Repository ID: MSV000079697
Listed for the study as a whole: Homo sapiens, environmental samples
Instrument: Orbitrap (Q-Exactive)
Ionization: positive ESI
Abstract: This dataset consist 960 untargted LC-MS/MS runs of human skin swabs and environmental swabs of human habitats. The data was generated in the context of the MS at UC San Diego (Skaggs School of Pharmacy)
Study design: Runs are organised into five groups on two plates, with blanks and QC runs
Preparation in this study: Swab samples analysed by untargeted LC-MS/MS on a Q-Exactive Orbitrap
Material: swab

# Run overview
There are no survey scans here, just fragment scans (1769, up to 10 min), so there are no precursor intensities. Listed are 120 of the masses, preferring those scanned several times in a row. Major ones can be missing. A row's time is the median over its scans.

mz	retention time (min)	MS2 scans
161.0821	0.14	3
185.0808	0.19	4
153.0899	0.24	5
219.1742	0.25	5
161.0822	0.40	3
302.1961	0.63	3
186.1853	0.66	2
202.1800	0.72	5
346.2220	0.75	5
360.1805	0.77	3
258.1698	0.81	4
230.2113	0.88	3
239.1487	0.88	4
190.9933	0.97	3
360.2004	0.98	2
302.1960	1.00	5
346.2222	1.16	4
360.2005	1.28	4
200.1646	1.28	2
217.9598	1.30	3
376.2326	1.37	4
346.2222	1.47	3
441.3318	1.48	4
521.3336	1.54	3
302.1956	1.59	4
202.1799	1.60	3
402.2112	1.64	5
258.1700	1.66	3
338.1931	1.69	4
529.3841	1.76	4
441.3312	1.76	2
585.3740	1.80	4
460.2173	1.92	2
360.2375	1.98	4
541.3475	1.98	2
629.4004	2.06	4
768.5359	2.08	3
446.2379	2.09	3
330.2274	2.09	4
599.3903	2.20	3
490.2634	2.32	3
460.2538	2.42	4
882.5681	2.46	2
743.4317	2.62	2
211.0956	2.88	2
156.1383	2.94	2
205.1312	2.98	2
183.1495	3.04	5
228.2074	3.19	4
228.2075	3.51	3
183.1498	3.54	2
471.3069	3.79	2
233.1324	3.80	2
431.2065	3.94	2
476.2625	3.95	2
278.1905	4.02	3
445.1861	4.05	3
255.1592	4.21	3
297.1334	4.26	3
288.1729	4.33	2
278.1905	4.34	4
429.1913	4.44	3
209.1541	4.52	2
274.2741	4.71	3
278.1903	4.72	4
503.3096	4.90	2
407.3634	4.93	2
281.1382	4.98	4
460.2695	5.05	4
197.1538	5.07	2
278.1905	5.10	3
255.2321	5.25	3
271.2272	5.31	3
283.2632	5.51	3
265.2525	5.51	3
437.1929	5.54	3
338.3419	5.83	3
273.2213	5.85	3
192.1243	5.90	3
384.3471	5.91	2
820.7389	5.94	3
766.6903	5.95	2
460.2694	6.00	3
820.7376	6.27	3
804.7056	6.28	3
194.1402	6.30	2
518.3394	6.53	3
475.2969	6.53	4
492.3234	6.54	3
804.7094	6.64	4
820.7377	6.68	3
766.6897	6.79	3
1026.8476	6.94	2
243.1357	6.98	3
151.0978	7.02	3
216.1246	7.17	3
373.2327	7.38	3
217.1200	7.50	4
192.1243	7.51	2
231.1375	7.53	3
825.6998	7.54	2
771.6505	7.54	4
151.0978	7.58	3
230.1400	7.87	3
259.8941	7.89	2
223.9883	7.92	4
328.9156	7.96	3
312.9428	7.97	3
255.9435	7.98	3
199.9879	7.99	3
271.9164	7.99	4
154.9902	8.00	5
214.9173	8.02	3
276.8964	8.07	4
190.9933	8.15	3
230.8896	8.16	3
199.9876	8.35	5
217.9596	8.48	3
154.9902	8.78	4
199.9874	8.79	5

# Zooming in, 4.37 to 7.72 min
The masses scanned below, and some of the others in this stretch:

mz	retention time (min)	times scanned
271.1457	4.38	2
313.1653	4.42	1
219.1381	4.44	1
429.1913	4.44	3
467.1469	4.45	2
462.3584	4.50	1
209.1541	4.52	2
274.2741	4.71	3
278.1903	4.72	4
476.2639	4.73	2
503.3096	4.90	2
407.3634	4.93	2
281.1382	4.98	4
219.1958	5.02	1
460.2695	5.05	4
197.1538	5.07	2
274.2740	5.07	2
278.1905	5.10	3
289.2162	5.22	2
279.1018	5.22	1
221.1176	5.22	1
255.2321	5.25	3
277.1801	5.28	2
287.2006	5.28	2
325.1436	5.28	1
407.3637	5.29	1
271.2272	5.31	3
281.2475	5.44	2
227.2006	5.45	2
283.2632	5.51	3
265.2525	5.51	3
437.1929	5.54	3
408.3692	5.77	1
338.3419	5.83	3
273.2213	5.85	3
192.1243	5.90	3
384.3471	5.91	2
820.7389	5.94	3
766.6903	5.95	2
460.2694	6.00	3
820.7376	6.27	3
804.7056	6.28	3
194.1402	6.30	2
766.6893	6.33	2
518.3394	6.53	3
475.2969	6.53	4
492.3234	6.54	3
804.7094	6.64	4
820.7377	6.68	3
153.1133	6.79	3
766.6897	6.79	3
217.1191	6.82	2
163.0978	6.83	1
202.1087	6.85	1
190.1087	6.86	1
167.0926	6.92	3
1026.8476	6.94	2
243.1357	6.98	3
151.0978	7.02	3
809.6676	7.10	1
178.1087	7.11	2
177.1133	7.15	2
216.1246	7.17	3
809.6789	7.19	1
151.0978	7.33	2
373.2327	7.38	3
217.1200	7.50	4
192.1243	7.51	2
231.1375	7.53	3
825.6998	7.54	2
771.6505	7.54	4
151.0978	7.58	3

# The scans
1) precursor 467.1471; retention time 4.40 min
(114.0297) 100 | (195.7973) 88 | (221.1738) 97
Tentative composition C24H28KO7+. This ion alone may not settle the call.

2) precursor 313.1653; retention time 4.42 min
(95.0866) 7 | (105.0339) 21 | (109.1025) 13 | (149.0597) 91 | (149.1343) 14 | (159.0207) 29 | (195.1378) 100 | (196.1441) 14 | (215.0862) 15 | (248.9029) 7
C16H25O6+; most likely C16H24O6 as [M+H]+. No structure assigned. (p = 0.82).
Assigned peaks:
m/z 195.1378 C12H19O2+
m/z 149.0597 C9H9O2+
m/z 109.1025 C8H13+
m/z 105.0339 C7H5O+
m/z 95.0866 C7H11+

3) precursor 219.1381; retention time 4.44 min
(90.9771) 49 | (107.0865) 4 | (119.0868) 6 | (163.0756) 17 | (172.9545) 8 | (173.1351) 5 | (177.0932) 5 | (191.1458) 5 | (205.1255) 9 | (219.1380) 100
The ion is C14H19O2+. A better scan would help confirm this.

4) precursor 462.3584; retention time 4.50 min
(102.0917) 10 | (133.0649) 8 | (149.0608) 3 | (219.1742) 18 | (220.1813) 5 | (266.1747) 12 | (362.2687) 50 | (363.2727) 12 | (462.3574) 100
C28H48NO4+; most likely C28H47NO4 as [M+H]+. No structure assigned. (p = 0.99).
Candidates for C28H47NO4 [M+H]+, with the chance of each:
CC(C)(C)c1cc(CCC(=O)OCCN2C(C)(C)CC(O)CC2(C)C)cc(C(C)(C)C)c1O (in silico) (0.18)
CC(C)(C)c1cc(CCC(=O)OC2CC(C)(C)N(CCO)C(C)(C)C2)cc(C(C)(C)C)c1O (0.06)
CCCCc1cc(CCC(=O)OCCN2C(C)(C)CC(O)CC2(C)C)cc(CCCC)c1O (0.05)
not listed (0.71)
Assigned peaks:
m/z 462.3574 C28H48NO4+ (precursor)
m/z 362.2687 C22H36NO3+
m/z 266.1747 C15H24NO3+
m/z 219.1742 C15H23O+
m/z 149.0608 C9H9O2+
m/z 133.0649 C9H9O+
m/z 102.0917 C5H12NO+

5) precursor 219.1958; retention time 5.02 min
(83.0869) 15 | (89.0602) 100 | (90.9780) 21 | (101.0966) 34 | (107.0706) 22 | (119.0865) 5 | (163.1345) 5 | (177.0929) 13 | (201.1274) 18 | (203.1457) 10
C12H27O3+; most likely C12H26O3 as [M+H]+. No structure assigned. (p = 0.91). Likely class: Organooxygen compounds.
Candidates for C12H26O3 [M+H]+, with the chance of each:
1-[2-(2-butoxyethoxy)ethoxy]butane, CCCCOCCOCCOCCCC (0.49)
not listed (0.51)
Assigned peaks:
m/z 107.0706 C4H11O3+
m/z 101.0966 C6H13O+

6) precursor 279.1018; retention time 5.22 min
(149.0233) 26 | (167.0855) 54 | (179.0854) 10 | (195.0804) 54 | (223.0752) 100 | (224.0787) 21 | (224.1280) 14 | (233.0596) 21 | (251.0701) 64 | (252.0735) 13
C18H15O3+; most likely C18H14O3 as [M+H]+. No structure assigned. (p = 0.96).
Candidates for C18H14O3 [M+H]+, with the chance of each:
2-ethoxy-3-phenylnaphthalene-1,4-dione, CCOC1=C(c2ccccc2)C(=O)c2ccccc2C1=O (0.34)
2-ethoxy-6-phenylnaphthalene-1,4-dione, CCOC1=CC(=O)c2cc(-c3ccccc3)ccc2C1=O (0.12)
2-(4-ethoxyphenyl)naphthalene-1,4-dione, CCOc1ccc(C2=CC(=O)c3ccccc3C2=O)cc1 (0.05)
2-ethoxy-5-phenylnaphthalene-1,4-dione, CCOC1=CC(=O)c2c(cccc2-c2ccccc2)C1=O (0.03)
not listed (0.46)
Assigned peaks:
m/z 251.0701 C16H11O3+ loss of C2H4
m/z 233.0596 C16H9O2+ loss of C2H6O
m/z 223.0752 C15H11O2+ loss of C3H4O
m/z 195.0804 C14H11O+ loss of C4H4O2
m/z 179.0854 C14H11+
m/z 167.0855 C13H11+
m/z 149.0233 C8H5O3+

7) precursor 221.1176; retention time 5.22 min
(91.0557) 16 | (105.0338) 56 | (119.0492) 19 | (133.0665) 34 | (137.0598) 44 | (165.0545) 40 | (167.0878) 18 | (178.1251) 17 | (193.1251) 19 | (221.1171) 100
C13H17O3+; most likely C13H16O3 as [M+H]+. No structure assigned. (p = 0.94).
Assigned peaks:
m/z 221.1171 C13H17O3+ (precursor)
m/z 165.0545 C9H9O3+ loss of C4H8
m/z 137.0598 C8H9O2+ loss of C5H8O
m/z 119.0492 C8H7O+
m/z 105.0338 C7H5O+

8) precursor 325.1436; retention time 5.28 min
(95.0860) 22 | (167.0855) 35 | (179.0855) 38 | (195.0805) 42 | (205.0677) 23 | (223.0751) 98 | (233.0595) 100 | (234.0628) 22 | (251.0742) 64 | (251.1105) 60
The ion is C20H21O4+. A better scan would help confirm this.

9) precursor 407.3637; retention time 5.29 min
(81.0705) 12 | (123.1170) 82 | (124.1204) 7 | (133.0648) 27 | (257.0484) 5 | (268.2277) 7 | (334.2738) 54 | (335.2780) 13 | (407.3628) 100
C25H47N2O2+; most likely C25H46N2O2 as [M+H]+. No structure assigned. (p = 0.91).
Candidates for C25H46N2O2 [M+H]+, with the chance of each:
CCCCCCCCCCCCC1CC(=O)N(C2CC(C)(C)NC(C)(C)C2)C1=O (0.45)
CCCCCCCCCCCCC1C(=O)CN(C2CC(C)(C)NC(C)(C)C2)C1=O (0.07)
CCCCCCCCCCCCC1CC(=O)N(C2CC(C)(C)NC(C)C2C)C1=O (0.06)
CCCCCCCCCC(CC)C1CC(=O)N(C2CC(C)(C)NC(C)(C)C2)C1=O (0.03)
not listed (0.39)
Assigned peaks:
m/z 407.3628 C25H47N2O2+ (precursor)
m/z 334.2738 C21H36NO2+ loss of C4H11N
m/z 268.2277 C16H30NO2+
m/z 133.0648 C9H9O+
m/z 81.0705 C6H9+

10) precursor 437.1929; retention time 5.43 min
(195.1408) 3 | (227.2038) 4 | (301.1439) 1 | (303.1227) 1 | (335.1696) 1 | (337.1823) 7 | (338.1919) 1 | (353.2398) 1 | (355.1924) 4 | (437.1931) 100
Tentative composition C24H30NaO6+. (p = 0.73).
Assigned peaks:
m/z 437.1931 C24H30NaO6+ (precursor)
m/z 355.1924 C22H27O4+ loss of C2H3NaO2
m/z 337.1823 C22H25O3+
m/z 301.1439 C18H21O4+

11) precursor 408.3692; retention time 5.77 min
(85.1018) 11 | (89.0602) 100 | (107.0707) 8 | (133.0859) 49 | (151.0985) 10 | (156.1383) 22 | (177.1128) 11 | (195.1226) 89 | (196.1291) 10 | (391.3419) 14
The ion is C22H50NO5+. (p = 0.99). Likely class: Organooxygen compounds.
Assigned peaks:
m/z 391.3419 C22H47O5+ loss of NH3
m/z 195.1226 C8H19O5+
m/z 156.1383 C9H18NO+
m/z 107.0707 C4H11O3+
m/z 85.1018 C6H13+

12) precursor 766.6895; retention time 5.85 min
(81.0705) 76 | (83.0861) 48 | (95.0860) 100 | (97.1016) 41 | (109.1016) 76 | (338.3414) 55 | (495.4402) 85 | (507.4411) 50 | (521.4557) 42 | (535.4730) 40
The ion is C47H92NO6+. (p = 1.00).
Assigned peaks:
m/z 535.4730 C34H63O4+
m/z 521.4557 C33H61O4+
m/z 507.4411 C32H59O4+
m/z 495.4402 C31H59O4+
m/z 338.3414 C22H44NO+
m/z 109.1016 C8H13+
m/z 97.1016 C7H13+
m/z 95.0860 C7H11+
m/z 83.0861 C6H11+
m/z 81.0705 C6H9+

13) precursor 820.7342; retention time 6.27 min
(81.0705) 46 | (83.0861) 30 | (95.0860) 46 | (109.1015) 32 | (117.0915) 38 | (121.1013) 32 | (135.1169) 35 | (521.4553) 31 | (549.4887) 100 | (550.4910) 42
C51H98NO6+; most likely C51H94O6 as [M+NH4]+. No structure assigned. (p = 0.95).
Assigned peaks:
m/z 549.4887 C35H65O4+
m/z 135.1169 C10H15+
m/z 121.1013 C9H13+
m/z 117.0915 C6H13O2+
m/z 109.1015 C8H13+
m/z 95.0860 C7H11+
m/z 83.0861 C6H11+
m/z 81.0705 C6H9+

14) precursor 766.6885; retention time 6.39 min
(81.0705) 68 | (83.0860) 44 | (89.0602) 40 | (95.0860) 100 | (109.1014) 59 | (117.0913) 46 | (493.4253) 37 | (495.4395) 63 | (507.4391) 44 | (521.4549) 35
Level 3: TG 44:1 | C47H88O6 | [M+NH4]+.
Assigned peaks:
m/z 493.4253 C31H57O4+
m/z 117.0913 C6H13O2+
m/z 109.1014 C8H13+
m/z 95.0860 C7H11+
m/z 83.0860 C6H11+
m/z 81.0705 C6H9+

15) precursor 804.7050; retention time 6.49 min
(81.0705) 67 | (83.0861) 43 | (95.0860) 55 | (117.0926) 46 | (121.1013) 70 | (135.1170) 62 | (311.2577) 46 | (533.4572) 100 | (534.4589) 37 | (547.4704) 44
triacylglycerol; TG 47:3; C50H90O6; [M+NH4]+. Sum composition; the individual chains are not resolved.
Assigned peaks:
m/z 533.4572 C34H61O4+
m/z 311.2577 C19H35O3+
m/z 135.1170 C10H15+
m/z 121.1013 C9H13+
m/z 95.0860 C7H11+
m/z 83.0861 C6H11+
m/z 81.0705 C6H9+

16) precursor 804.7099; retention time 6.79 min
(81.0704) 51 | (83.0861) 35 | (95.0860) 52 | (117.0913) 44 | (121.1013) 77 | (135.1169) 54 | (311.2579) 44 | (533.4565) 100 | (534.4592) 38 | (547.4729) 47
Level 3: TG 47:3 | C50H90O6 | [M+NH4]+.
Assigned peaks:
m/z 547.4729 C35H63O4+
m/z 533.4565 C34H61O4+
m/z 311.2579 C19H35O3+
m/z 135.1169 C10H15+
m/z 121.1013 C9H13+
m/z 117.0913 C6H13O2+
m/z 95.0860 C7H11+
m/z 83.0861 C6H11+
m/z 81.0704 C6H9+

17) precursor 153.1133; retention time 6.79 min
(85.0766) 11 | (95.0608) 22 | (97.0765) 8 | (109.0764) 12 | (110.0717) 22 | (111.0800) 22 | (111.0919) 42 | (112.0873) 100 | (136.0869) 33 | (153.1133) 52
The ion is C7H13N4+. (p = 1.00).
Assigned peaks:
m/z 153.1133 C7H13N4+ (precursor)
m/z 136.0869 C7H10N3+ loss of NH3
m/z 112.0873 C5H10N3+ loss of C2H3N
m/z 111.0919 C6H11N2+ loss of CH2N2
m/z 110.0717 C5H8N3+ loss of C2H5N
m/z 109.0764 C6H9N2+ loss of CH4N2
m/z 97.0765 C5H9N2+ loss of C2H4N2
m/z 95.0608 C5H7N2+ loss of C2H6N2
m/z 85.0766 C4H9N2+ loss of C3H4N2

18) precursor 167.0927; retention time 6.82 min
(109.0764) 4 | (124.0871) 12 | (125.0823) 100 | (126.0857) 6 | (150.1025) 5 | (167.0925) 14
The ion is C7H11N4O+. (p = 0.98). Likely class: Organonitrogen compounds.
Assigned peaks:
m/z 167.0925 C7H11N4O+ (precursor)
m/z 125.0823 C5H9N4+ loss of C2H2O
m/z 124.0871 C6H10N3+ loss of HNCO
m/z 109.0764 C6H9N2+ loss of CH2N2O

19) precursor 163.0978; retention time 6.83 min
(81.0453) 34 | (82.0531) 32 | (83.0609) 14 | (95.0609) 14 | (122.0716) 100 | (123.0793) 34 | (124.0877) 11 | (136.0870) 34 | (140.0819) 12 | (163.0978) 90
The ion is C8H11N4+. (p = 1.00).
Assigned peaks:
m/z 163.0978 C8H11N4+ (precursor)
m/z 136.0870 C7H10N3+ loss of HCN
m/z 124.0877 C6H10N3+ loss of C2HN
m/z 123.0793 C6H9N3+•
m/z 122.0716 C6H8N3+ loss of C2H3N
m/z 95.0609 C5H7N2+ loss of C3H4N2
m/z 83.0609 C4H7N2+ loss of C4H4N2
m/z 81.0453 C4H5N2+ loss of C4H6N2

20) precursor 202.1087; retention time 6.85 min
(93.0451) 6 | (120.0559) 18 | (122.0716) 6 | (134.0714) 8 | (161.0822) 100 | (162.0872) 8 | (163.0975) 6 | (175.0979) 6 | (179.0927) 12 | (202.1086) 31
The ion is C10H12N5+. (p = 0.99).
Assigned peaks:
m/z 202.1086 C10H12N5+ (precursor)
m/z 175.0979 C9H11N4+ loss of HCN
m/z 163.0975 C8H11N4+ loss of C2HN
m/z 161.0822 C8H9N4+ loss of C2H3N
m/z 134.0714 C7H8N3+ loss of C3H4N2
m/z 122.0716 C6H8N3+ loss of C4H4N2
m/z 120.0559 C6H6N3+ loss of C4H6N2
m/z 93.0451 C5H5N2+

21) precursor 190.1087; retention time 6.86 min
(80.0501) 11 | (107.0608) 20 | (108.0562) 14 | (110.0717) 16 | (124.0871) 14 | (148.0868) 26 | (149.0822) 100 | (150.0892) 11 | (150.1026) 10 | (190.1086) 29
The ion is C9H12N5+. (p = 0.97).
Assigned peaks:
m/z 190.1086 C9H12N5+ (precursor)
m/z 150.1026 C8H12N3+ loss of CN2
m/z 149.0822 C7H9N4+ loss of C2H3N
m/z 148.0868 C8H10N3+ loss of CH2N2
m/z 124.0871 C6H10N3+ loss of C3H2N2
m/z 110.0717 C5H8N3+ loss of C4H4N2
m/z 108.0562 C5H6N3+ loss of C4H6N2
m/z 107.0608 C6H7N2+ loss of C3H5N3
m/z 80.0501 C5H6N+

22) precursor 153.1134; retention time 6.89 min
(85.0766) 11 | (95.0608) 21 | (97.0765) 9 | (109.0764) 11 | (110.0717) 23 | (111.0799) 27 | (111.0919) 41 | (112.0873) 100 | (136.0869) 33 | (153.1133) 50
The ion is C7H13N4+. (p = 1.00).
Assigned peaks:
m/z 153.1133 C7H13N4+ (precursor)
m/z 136.0869 C7H10N3+ loss of NH3
m/z 112.0873 C5H10N3+ loss of C2H3N
m/z 111.0919 C6H11N2+ loss of CH2N2
m/z 110.0717 C5H8N3+ loss of C2H5N
m/z 109.0764 C6H9N2+ loss of CH4N2
m/z 97.0765 C5H9N2+ loss of C2H4N2
m/z 95.0608 C5H7N2+ loss of C2H6N2
m/z 85.0766 C4H9N2+ loss of C3H4N2

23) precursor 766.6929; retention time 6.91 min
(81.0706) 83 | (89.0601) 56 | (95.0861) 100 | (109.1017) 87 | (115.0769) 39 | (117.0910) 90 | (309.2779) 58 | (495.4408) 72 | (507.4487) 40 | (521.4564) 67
triacylglycerol; TG 44:1; C47H88O6; [M+NH4]+. Sum composition; the individual chains are not resolved.
Assigned peaks:
m/z 521.4564 C33H61O4+
m/z 495.4408 C31H59O4+
m/z 117.0910 C6H13O2+
m/z 109.1017 C8H13+
m/z 95.0861 C7H11+
m/z 81.0706 C6H9+

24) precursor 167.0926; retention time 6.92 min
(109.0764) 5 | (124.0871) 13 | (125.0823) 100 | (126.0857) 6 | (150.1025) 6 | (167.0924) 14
C7H11N4O+; most likely C7H10N4O as [M+H]+. No structure assigned. (p = 0.95).
Candidates for C7H10N4O [M+H]+, with the chance of each:
CC(=O)Nc1nc(C)nc(C)n1 (in silico) (0.06)
CC(=O)Nc1nnc(C)c(C)n1 (in silico) (0.05)
N-[6-(methylamino)pyrimidin-4-yl]acetamide, CNc1cc(NC(C)=O)ncn1 (0.04)
not listed (0.85)
Assigned peaks:
m/z 167.0924 C7H11N4O+ (precursor)
m/z 125.0823 C5H9N4+ loss of C2H2O
m/z 124.0871 C6H10N3+ loss of HNCO
m/z 109.0764 C6H9N2+ loss of CH2N2O

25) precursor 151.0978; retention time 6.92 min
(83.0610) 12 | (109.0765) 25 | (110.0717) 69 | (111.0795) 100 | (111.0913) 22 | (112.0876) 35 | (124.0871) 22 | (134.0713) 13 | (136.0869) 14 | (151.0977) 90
The ion is C7H11N4+. (p = 0.99).
Assigned peaks:
m/z 151.0977 C7H11N4+ (precursor)
m/z 134.0713 C7H8N3+ loss of NH3
m/z 124.0871 C6H10N3+ loss of HCN
m/z 112.0876 C5H10N3+ loss of C2HN
m/z 111.0913 C6H11N2+ loss of CN2
m/z 110.0717 C5H8N3+ loss of C2H3N
m/z 109.0765 C6H9N2+ loss of CH2N2
m/z 83.0610 C4H7N2+ loss of C3H4N2

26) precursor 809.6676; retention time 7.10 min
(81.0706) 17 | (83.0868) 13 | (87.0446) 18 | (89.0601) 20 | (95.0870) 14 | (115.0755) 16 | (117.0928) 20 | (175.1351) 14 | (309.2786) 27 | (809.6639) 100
Tentative composition C52H89O6+. (p = 0.58).
Assigned peaks:
m/z 809.6639 C52H89O6+ (precursor)
m/z 309.2786 C20H37O2+
m/z 115.0755 C6H11O2+
m/z 87.0446 C4H7O2+
m/z 83.0868 C6H11+
m/z 81.0706 C6H9+

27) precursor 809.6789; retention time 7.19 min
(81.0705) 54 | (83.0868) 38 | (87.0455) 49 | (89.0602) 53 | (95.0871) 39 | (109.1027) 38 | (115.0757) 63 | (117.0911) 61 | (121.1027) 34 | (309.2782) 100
Low-mass fragments fit 115.0757 C6H11O2+, 89.0602 C4H9O2+, 81.0705 C6H9+. Possible markers: 89.0602 (polyethylene glycol unit).

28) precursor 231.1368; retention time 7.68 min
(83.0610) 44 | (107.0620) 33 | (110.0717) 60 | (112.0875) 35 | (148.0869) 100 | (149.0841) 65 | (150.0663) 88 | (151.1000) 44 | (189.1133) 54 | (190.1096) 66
The ion is C11H15N6+. This ion alone may not settle the call. (p = 0.90).
Assigned peaks:
m/z 190.1096 C9H12N5+ loss of C2H3N
m/z 189.1133 C10H13N4+ loss of CH2N2
m/z 148.0869 C8H10N3+ loss of C3H5N3
m/z 112.0875 C5H10N3+
m/z 110.0717 C5H8N3+
m/z 83.0610 C4H7N2+

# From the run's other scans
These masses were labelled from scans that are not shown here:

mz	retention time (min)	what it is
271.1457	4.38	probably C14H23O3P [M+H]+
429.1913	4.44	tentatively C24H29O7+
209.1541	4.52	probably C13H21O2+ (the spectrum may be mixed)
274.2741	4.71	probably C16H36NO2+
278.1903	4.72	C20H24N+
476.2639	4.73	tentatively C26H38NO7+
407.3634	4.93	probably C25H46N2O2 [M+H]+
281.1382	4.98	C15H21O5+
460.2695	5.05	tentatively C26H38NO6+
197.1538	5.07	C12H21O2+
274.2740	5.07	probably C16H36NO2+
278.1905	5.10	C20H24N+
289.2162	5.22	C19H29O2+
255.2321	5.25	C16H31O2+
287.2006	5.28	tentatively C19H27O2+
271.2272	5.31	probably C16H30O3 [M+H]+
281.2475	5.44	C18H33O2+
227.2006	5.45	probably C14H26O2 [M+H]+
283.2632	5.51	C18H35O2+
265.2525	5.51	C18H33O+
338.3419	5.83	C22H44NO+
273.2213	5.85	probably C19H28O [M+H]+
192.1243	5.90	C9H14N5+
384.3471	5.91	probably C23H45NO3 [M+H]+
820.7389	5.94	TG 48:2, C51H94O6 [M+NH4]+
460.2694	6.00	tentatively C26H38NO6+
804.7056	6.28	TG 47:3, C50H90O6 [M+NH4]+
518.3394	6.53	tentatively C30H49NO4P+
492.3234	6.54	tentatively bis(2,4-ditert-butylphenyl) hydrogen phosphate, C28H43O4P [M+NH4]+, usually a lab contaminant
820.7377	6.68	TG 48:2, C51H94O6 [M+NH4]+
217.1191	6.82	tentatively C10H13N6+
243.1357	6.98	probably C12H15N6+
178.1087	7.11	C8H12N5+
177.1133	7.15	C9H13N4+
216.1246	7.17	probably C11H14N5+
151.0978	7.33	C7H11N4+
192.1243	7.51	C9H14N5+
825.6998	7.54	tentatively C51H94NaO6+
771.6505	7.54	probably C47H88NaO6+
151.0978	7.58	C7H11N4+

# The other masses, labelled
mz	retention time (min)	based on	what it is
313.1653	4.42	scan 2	probably C16H24O6 [M+H]+
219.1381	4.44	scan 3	probably C14H19O2+
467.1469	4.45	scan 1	tentatively C24H28KO7+
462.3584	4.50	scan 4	probably C28H47NO4 [M+H]+
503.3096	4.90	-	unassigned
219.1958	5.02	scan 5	probably C12H26O3 [M+H]+
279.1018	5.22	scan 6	probably C18H14O3 [M+H]+
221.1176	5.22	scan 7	probably C13H16O3 [M+H]+
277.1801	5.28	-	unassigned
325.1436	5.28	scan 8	probably C20H21O4+
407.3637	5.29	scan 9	probably C25H46N2O2 [M+H]+
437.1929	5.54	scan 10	tentatively C24H30NaO6+
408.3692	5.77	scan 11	C22H50NO5+, in a PEG-type series, so probably a contaminant
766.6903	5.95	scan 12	C47H92NO6+
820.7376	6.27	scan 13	probably C51H94O6 [M+NH4]+
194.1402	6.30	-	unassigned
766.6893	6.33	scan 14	TG 44:1, C47H88O6 [M+NH4]+
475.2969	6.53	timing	probably [M+H]+ of the molecule that gives 492.3234 (C28H43O4P), usually a lab contaminant
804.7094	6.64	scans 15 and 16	TG 47:3, C50H90O6 [M+NH4]+
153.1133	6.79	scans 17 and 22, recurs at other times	C7H13N4+ (perhaps background, or a peak's tail)
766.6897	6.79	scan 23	TG 44:1, C47H88O6 [M+NH4]+
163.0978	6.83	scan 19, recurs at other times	C8H11N4+ (perhaps background, or a peak's tail)
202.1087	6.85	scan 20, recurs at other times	C10H12N5+ (perhaps background, or a peak's tail)
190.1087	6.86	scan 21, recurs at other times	C9H12N5+ (perhaps background, or a peak's tail)
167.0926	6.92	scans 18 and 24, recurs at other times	probably C7H10N4O [M+H]+ (perhaps background, or a peak's tail)
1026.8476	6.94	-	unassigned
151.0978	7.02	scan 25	C7H11N4+
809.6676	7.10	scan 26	tentatively C52H89O6+
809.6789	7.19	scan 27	unassigned
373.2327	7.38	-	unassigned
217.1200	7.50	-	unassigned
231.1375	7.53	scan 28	probably C11H15N6+

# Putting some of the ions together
- At 6.54 min, 2 masses probably come from one molecule, tentatively bis(2,4-ditert-butylphenyl) hydrogen phosphate (C28H43O4P), usually a lab contaminant: 492.3234 [M+NH4]+ and 475.2969 [M+H]+.